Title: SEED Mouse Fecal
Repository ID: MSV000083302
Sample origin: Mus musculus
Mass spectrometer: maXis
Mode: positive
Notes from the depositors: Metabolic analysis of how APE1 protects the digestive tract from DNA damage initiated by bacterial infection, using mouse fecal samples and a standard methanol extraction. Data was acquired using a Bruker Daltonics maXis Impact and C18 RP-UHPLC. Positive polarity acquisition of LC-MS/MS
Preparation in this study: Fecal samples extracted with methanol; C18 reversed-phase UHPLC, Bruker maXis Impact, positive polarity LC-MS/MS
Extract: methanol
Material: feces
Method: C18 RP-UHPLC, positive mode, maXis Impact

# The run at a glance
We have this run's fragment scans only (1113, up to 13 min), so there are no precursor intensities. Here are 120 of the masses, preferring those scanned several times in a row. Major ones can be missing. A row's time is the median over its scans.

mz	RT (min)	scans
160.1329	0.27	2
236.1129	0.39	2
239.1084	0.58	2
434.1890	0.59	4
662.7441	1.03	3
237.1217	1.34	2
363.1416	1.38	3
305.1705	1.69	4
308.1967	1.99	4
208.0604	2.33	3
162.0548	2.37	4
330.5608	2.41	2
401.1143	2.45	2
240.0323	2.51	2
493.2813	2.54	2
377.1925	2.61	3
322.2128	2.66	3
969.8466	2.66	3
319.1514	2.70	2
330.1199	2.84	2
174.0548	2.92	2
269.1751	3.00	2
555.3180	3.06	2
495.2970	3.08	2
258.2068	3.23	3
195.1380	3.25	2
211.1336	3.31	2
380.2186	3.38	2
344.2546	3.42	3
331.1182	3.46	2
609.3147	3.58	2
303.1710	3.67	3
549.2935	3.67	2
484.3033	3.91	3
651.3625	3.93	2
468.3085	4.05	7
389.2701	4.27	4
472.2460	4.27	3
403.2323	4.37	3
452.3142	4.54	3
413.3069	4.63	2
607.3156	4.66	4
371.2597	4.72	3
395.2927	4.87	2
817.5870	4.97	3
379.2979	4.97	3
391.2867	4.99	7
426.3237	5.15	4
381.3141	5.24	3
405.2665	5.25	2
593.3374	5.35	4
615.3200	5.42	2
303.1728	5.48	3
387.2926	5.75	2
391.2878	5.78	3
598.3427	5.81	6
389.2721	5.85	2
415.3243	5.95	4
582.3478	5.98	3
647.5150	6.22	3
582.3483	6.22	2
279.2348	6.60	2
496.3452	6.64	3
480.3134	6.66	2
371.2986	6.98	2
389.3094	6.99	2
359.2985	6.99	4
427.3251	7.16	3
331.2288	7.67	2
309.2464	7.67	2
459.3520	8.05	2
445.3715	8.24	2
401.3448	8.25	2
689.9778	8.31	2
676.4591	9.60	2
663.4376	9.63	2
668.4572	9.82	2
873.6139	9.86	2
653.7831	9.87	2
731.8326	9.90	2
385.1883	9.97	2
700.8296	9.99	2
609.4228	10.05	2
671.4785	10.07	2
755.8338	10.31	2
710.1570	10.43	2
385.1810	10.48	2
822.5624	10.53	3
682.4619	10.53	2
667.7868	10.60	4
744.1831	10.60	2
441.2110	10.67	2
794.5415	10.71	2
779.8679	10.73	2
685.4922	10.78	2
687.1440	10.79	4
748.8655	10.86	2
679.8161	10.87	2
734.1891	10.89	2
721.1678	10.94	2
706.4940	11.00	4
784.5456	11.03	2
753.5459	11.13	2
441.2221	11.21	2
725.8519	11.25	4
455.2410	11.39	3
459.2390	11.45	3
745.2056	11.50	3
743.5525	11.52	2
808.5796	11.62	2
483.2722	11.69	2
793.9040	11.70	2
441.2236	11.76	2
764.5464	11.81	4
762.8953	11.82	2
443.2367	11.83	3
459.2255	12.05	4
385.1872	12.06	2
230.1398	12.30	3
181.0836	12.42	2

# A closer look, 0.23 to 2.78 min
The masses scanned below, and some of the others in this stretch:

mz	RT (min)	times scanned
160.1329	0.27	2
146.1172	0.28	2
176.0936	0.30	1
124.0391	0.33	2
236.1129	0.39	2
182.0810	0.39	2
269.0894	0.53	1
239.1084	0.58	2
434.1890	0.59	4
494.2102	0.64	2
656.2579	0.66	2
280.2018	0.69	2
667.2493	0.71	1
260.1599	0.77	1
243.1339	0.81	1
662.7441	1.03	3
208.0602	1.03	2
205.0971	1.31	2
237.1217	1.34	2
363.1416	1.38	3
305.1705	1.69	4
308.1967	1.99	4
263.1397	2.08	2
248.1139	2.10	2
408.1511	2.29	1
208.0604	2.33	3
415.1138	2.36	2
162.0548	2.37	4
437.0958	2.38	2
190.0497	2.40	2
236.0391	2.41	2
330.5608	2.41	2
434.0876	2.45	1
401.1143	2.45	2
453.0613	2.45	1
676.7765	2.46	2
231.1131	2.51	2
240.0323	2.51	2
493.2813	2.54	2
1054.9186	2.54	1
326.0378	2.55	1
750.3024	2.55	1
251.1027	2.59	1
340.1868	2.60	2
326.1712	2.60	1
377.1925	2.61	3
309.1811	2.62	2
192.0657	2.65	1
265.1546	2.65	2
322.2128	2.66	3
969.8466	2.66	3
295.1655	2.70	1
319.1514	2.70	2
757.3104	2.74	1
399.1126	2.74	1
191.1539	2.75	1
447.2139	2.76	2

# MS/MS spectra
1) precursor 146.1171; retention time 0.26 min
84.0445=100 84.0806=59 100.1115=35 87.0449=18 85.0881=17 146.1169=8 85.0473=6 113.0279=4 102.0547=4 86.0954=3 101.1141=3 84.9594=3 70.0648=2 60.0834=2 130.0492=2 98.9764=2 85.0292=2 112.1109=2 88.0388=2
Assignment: Fragments: 100.1115 C6H14N+, 84.0806 C5H10N+, 84.0445 C4H6NO+. Level 3: related to the [M+H]+ ion of a known compound, CC(O)CNC(C)C(=O)O, with +CH2 -O (-1.9793 Da). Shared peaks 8, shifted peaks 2. Likely C7H15NO2, observed as [M+H]+. Treat the relationship as a lead only.

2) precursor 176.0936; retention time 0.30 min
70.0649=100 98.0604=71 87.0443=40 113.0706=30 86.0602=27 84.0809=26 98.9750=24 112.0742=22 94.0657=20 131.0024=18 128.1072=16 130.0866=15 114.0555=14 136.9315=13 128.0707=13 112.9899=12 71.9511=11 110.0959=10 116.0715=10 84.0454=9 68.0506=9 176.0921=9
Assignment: Fragment formulas: 98.0604 C5H8NO+, 70.0649 C4H8N+. Composition C7H14NO4+; not identified further.

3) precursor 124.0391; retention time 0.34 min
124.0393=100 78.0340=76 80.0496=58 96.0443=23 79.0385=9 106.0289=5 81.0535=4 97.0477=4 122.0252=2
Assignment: Neutral losses: H2O (water) to 106.0289, CO (carbon monoxide) to 96.0443, CO2 (carbon dioxide) to 80.0496. Level 2: nicotinic acid | C6H5NO2 | [M+H]+ | O=C(O)c1cccnc1. Compound class: Organoheterocyclic compounds > Pyridines and derivatives.

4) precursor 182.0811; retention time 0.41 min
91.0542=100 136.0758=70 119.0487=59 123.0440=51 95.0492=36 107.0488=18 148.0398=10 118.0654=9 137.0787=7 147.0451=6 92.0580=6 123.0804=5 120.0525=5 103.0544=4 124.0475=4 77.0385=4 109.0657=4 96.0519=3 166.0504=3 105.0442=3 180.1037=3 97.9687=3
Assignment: Fragments: 136.0758 C8H10NO+, 119.0487 C8H7O+, 95.0492 C6H7O+, 91.0542 C7H7+. [M+H]+, C9H11NO3, NC(Cc1ccc(O)cc1)C(=O)O, Tyrosine [level 2]. Compound class: Carboxylic acids and derivatives.

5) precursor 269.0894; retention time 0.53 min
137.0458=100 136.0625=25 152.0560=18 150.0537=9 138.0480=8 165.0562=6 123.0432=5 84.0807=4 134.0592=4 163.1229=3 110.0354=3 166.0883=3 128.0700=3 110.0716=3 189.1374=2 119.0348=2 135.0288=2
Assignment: Tentative: Inosine (C10H12N4O5, [M+H]+), OCC1OC(n2cnc3c(O)ncnc32)C(O)C1O, or a close isomer. The isomer Allopurinol riboside (OCC1OC(n2ncc3c(O)ncnc32)C(O)C1O) fits about as well. Compound class: Nucleosides, nucleotides, and analogues > Purine nucleosides.

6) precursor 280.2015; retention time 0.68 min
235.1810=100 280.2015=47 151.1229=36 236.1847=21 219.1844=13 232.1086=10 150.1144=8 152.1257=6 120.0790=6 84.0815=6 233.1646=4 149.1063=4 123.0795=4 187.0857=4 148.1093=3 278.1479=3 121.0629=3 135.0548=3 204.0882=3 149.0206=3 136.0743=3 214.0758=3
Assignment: Fragments: 235.1810 C14H23N2O+, 233.1646 C14H21N2O+, 219.1844 C14H23N2+, 151.1229 C9H15N2+, 120.0790 C3H10N3O2+, 84.0815 C5H10N+. Composition C15H26N3O2+; not identified further. Likely class: Carboxylic acids and derivatives.

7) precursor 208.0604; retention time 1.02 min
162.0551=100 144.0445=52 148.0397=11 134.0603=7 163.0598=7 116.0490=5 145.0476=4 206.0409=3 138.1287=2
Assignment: Assigned product ions: 162.0551 C9H8NO2+, 144.0445 C9H6NO+. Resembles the [M+H]+ spectrum of (2-oxo-2,3-dihydro-1H-indol-3-yl)acetic acid (O=C(O)CC1C(=O)Nc2ccccc21, m/z 192.0655); the precursor differs by +O. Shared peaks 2, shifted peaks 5. So [M+H]+ of C10H9NO4. Probably an extra oxygen (hydroxylated or oxidized form); the site is not known. The formula is firmer than the structure.

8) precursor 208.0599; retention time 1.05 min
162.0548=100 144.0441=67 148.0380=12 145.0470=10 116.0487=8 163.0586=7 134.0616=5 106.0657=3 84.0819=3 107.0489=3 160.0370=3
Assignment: Fragments: 162.0548 C9H8NO2+, 148.0380 C8H6NO2+, 144.0441 C9H6NO+. Likely formula C10H9NO4 ([M+H]+, ion C10H10NO4+). Likely class: Indoles and derivatives.
Possible structures for C10H9NO4 [M+H]+ (probability): 2-(7-hydroxy-2-oxo-1,3-dihydroindol-3-yl)acetic acid, O=C(O)CC1C(=O)Nc2c(O)cccc21 0.14; 2-(6-hydroxy-2-oxo-1,3-dihydroindol-3-yl)acetic acid, O=C(O)CC1C(=O)Nc2cc(O)ccc21 0.05; 2-(5-hydroxy-2-oxo-1,3-dihydroindol-3-yl)acetic acid, O=C(O)CC1C(=O)Nc2ccc(O)cc21 (in silico) 0.03; not listed 0.78

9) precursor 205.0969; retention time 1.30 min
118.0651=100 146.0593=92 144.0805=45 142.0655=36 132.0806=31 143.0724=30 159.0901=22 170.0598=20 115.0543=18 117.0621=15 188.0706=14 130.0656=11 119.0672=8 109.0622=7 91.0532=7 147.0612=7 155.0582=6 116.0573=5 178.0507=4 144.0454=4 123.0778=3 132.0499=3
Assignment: Assigned ions: 146.0593 C9H8NO+, 144.0805 C10H10N+, 142.0655 C10H8N+, 118.0651 C8H8N+. Neutral formula C11H12N2O2 ([M+H]+); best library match Tryptophan, SMILES c1cccc2[nH]cc(CC(N)C(=O)O)c12. Belongs to Indoles and derivatives.

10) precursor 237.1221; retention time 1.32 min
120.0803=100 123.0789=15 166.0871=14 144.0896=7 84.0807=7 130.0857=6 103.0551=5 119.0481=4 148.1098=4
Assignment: Peaks explained: 166.0871 C9H12NO2+, 120.0803 C8H10N+. Likely formula C12H16N2O3 ([M+H]+, ion C12H17N2O3+). Likely class: Carboxylic acids and derivatives.
Possible structures for C12H16N2O3 [M+H]+ (probability): 2-(ethylcarbamoylamino)-3-phenylpropanoic acid, CCNC(=O)NC(Cc1ccccc1)C(=O)O 0.14; Ala-phe, CC(N)C(=O)NC(Cc1ccccc1)C(=O)O 0.11; beta-Ala-Phe, NCCC(=O)NC(Cc1ccccc1)C(=O)O 0.05; not listed 0.70

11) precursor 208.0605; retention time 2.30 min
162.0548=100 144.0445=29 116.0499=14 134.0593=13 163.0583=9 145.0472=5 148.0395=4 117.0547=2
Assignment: Fragment formulas: 162.0548 C9H8NO2+, 144.0445 C9H6NO+, 134.0593 C8H8NO+, 116.0499 C8H6N+. Composition C10H10NO4+; not identified further. Likely class: Indoles and derivatives.

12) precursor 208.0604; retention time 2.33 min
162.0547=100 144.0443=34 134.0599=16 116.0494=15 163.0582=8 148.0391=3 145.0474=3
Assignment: Fragment formulas: 162.0547 C9H8NO2+, 144.0443 C9H6NO+, 134.0599 C8H8NO+, 116.0494 C8H6N+. Composition C10H10NO4+; not identified further. Likely class: Indoles and derivatives.

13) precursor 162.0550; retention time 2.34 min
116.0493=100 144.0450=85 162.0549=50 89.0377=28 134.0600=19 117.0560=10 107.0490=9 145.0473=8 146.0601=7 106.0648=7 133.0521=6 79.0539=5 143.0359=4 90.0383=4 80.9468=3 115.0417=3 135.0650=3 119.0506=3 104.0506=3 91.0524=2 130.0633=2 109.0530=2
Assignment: Fragment formulas: 144.0450 C9H6NO+, 116.0493 C8H6N+, 89.0377 C7H5+. Composition C9H8NO2+; not identified further. Likely class: Quinolines and derivatives.

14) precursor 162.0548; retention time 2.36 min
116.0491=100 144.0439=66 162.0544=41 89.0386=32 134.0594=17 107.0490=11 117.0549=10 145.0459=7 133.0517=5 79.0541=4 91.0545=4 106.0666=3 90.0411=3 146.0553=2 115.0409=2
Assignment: Assigned ions: 144.0439 C9H6NO+, 134.0594 C8H8NO+, 116.0491 C8H6N+, 89.0386 C7H5+. Composition C9H8NO2+; not identified further. Likely class: Quinolines and derivatives.

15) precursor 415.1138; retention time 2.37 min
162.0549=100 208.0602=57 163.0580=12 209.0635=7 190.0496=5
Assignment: Fragments: 208.0602 C10H10NO4+, 190.0496 C10H8NO3+, 162.0549 C9H8NO2+. Composition C20H19N2O8+; not identified further.

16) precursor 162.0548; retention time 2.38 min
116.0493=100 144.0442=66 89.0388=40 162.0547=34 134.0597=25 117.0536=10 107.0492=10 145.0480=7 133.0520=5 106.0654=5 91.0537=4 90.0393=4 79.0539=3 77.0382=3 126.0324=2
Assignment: Fragment formulas: 144.0442 C9H6NO+, 134.0597 C8H8NO+, 116.0493 C8H6N+, 107.0492 C7H7O+, 106.0654 C7H8N+, 89.0388 C7H5+. Composition C9H8NO2+; not identified further. Likely class: Quinolines and derivatives.

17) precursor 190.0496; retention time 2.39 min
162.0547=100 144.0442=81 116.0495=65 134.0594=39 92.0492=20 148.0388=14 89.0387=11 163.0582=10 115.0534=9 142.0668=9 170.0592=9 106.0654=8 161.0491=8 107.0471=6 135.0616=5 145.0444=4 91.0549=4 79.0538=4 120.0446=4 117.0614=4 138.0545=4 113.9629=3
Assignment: Assigned product ions: 162.0547 C9H8NO2+, 144.0442 C9H6NO+, 134.0594 C8H8NO+, 116.0495 C8H6N+, 106.0654 C7H8N+, 89.0387 C7H5+. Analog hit: 3-Cyano-7-hydroxycoumarin | N#Cc1cc2ccc(O)cc2oc1=O | [M+H]+ | delta +2.0157 | +H2. 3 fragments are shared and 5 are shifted. That gives C10H7NO3 ([M+H]+). The scaffold is a hypothesis.

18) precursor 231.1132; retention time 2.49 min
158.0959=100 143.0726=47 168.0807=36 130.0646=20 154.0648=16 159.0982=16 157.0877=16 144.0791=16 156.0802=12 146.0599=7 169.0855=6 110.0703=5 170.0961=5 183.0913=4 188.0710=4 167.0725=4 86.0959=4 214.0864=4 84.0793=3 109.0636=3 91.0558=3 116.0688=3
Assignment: Fragment formulas: 168.0807 C12H10N+, 158.0959 C11H12N+, 130.0646 C9H8N+. Tetrahydroharman-3-carboxylic acid, C13H14N2O2, [M+H]+, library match (level 2). SMILES c1ccc2[nH]c3c(c2c1)CC(C(=O)O)NC3C. Belongs to Harmala alkaloids.

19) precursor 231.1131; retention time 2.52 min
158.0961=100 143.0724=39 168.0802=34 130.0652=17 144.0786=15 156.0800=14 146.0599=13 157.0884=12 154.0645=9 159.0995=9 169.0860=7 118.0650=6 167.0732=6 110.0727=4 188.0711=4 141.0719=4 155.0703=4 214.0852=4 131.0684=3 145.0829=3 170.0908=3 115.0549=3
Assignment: Assigned product ions: 168.0802 C12H10N+, 158.0961 C11H12N+, 130.0652 C9H8N+. C13H14N2O2, seen as [M+H]+. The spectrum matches Tetrahydroharman-3-carboxylic acid, O=C(O)C1Cc2c([nH]c3ccccc23)C(C)N1 (MSI level 2). Belongs to Alkaloids and derivatives > Harmala alkaloids.

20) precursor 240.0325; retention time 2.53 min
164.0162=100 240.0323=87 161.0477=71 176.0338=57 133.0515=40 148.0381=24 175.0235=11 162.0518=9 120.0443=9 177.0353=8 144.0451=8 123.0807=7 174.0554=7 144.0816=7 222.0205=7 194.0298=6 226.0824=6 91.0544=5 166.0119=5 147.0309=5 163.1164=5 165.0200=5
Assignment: Fragments: 176.0338 C9H6NO3+, 164.0162 C8H6NOS+, 148.0381 C8H6NO2+. Likely formula C10H9NO4S ([M+H]+, ion C10H10NO4S+).
Possible structures for C10H9NO4S [M+H]+ (probability): 4-hydroxy-3-methylsulfonyl-1H-quinolin-2-one, CS(=O)(=O)c1c(O)c2ccccc2[nH]c1=O 0.46; not listed 0.54

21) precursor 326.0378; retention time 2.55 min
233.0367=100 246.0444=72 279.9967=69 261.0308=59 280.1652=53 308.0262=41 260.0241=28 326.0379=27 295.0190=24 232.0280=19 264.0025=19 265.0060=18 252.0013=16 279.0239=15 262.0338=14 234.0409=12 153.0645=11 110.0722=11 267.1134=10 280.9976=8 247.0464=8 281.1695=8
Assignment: Assigned ions: 308.0262 C11H10N5O2S2+, 279.9967 C9H6N5O2S2+, 264.0025 C9H6N5OS2+, 260.0241 C10H6N5O2S+, 246.0444 C10H8N5OS+, 232.0280 C9H6N5OS+. Likely Urothion, CSc1c(C(O)CO)sc2nc3nc(N)[nH]c(=O)c3nc12 (C11H11N5O3S2, [M+H]+).
Possible structures for C11H11N5O3S2 [M+H]+ (probability): Urothion, CSc1c(C(O)CO)sc2nc3nc(N)[nH]c(=O)c3nc12 0.77; not listed 0.23

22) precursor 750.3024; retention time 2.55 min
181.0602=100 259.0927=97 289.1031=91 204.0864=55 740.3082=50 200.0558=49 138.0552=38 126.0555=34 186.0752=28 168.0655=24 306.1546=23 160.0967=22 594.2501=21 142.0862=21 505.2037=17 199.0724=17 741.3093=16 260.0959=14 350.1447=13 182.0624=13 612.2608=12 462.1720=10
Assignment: Formula candidates: C36H48NO16+ 0.16.

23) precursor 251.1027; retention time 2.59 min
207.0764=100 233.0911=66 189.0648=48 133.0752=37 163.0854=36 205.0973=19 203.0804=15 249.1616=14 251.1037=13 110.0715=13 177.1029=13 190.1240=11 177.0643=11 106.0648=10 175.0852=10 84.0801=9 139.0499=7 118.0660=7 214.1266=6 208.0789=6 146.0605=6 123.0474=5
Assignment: Peaks explained: 233.0911 C12H13N2O3+, 207.0764 C10H11N2O3+, 189.0648 C10H9N2O2+. Composition C12H15N2O4+; not identified further.

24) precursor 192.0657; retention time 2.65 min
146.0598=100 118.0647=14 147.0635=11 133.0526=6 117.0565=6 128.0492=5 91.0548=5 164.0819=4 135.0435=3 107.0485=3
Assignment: The precursor loses CH2O2 (formic acid (or H2O + CO)) to 146.0598. Putatively 5-hydroxyindole-3-acetic acid (C10H9NO3, [M+H]+): O=C(O)Cc1c[nH]c2ccc(O)cc12 The spectrum does not separate it from (2-oxo-2,3-dihydro-1H-indol-3-yl)acetic acid (O=C(O)CC1C(=O)Nc2ccccc21). Compound class: Organoheterocyclic compounds > Indoles and derivatives.

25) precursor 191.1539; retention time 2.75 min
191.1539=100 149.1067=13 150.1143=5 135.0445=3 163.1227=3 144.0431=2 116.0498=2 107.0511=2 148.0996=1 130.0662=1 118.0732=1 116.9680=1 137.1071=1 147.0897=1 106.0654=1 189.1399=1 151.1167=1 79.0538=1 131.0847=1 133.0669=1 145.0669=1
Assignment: Fragments: 163.1227 C10H15N2+, 149.1067 C9H13N2+, 137.1071 C8H13N2+. Composition C12H19N2+; not identified further.

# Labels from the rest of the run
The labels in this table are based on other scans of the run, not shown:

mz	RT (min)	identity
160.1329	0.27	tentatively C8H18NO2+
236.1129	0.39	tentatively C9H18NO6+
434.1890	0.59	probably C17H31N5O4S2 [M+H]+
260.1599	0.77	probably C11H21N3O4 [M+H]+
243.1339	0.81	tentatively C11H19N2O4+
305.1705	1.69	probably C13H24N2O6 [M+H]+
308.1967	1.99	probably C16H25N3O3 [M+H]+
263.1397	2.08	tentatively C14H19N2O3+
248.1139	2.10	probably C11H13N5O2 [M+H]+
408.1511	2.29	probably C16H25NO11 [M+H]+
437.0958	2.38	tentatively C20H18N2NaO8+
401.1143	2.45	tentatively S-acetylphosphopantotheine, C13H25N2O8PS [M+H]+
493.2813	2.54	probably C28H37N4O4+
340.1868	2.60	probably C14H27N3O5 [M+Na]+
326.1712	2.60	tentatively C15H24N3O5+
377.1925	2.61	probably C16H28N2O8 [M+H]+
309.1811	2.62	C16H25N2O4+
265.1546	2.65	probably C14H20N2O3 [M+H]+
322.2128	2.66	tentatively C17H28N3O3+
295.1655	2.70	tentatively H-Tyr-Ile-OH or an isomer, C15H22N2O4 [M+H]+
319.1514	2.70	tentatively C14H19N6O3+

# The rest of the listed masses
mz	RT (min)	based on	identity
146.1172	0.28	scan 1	probably C7H15NO2 [M+H]+
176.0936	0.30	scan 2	C7H14NO4+
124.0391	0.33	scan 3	putatively nicotinic acid, C6H5NO2 [M+H]+
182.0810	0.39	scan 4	putatively Tyrosine, C9H11NO3 [M+H]+
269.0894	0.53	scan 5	tentatively Inosine or an isomer, C10H12N4O5 [M+H]+
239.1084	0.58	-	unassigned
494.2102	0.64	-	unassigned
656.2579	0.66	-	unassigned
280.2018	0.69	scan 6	C15H26N3O2+
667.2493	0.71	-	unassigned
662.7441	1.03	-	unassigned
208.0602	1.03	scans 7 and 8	probably C10H9NO4 [M+H]+
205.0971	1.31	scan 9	putatively Tryptophan, C11H12N2O2 [M+H]+
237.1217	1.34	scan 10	probably C12H16N2O3 [M+H]+
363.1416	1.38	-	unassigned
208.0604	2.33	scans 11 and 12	C10H10NO4+
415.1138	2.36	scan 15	C20H19N2O8+
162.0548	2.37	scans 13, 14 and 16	C9H8NO2+
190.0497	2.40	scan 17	probably C10H7NO3 [M+H]+
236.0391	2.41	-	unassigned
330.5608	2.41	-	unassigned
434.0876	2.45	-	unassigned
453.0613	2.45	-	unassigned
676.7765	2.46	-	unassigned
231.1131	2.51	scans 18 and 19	putatively Tetrahydroharman-3-carboxylic acid, C13H14N2O2 [M+H]+
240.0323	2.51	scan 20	probably C10H9NO4S [M+H]+
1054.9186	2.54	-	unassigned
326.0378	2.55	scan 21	likely Urothion, C11H11N5O3S2 [M+H]+
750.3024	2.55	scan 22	unassigned
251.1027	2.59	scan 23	C12H15N2O4+
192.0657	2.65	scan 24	putatively 5-hydroxyindole-3-acetic acid or an isomer, C10H9NO3 [M+H]+
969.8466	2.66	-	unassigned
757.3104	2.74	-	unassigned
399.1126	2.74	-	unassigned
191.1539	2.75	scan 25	C12H19N2+
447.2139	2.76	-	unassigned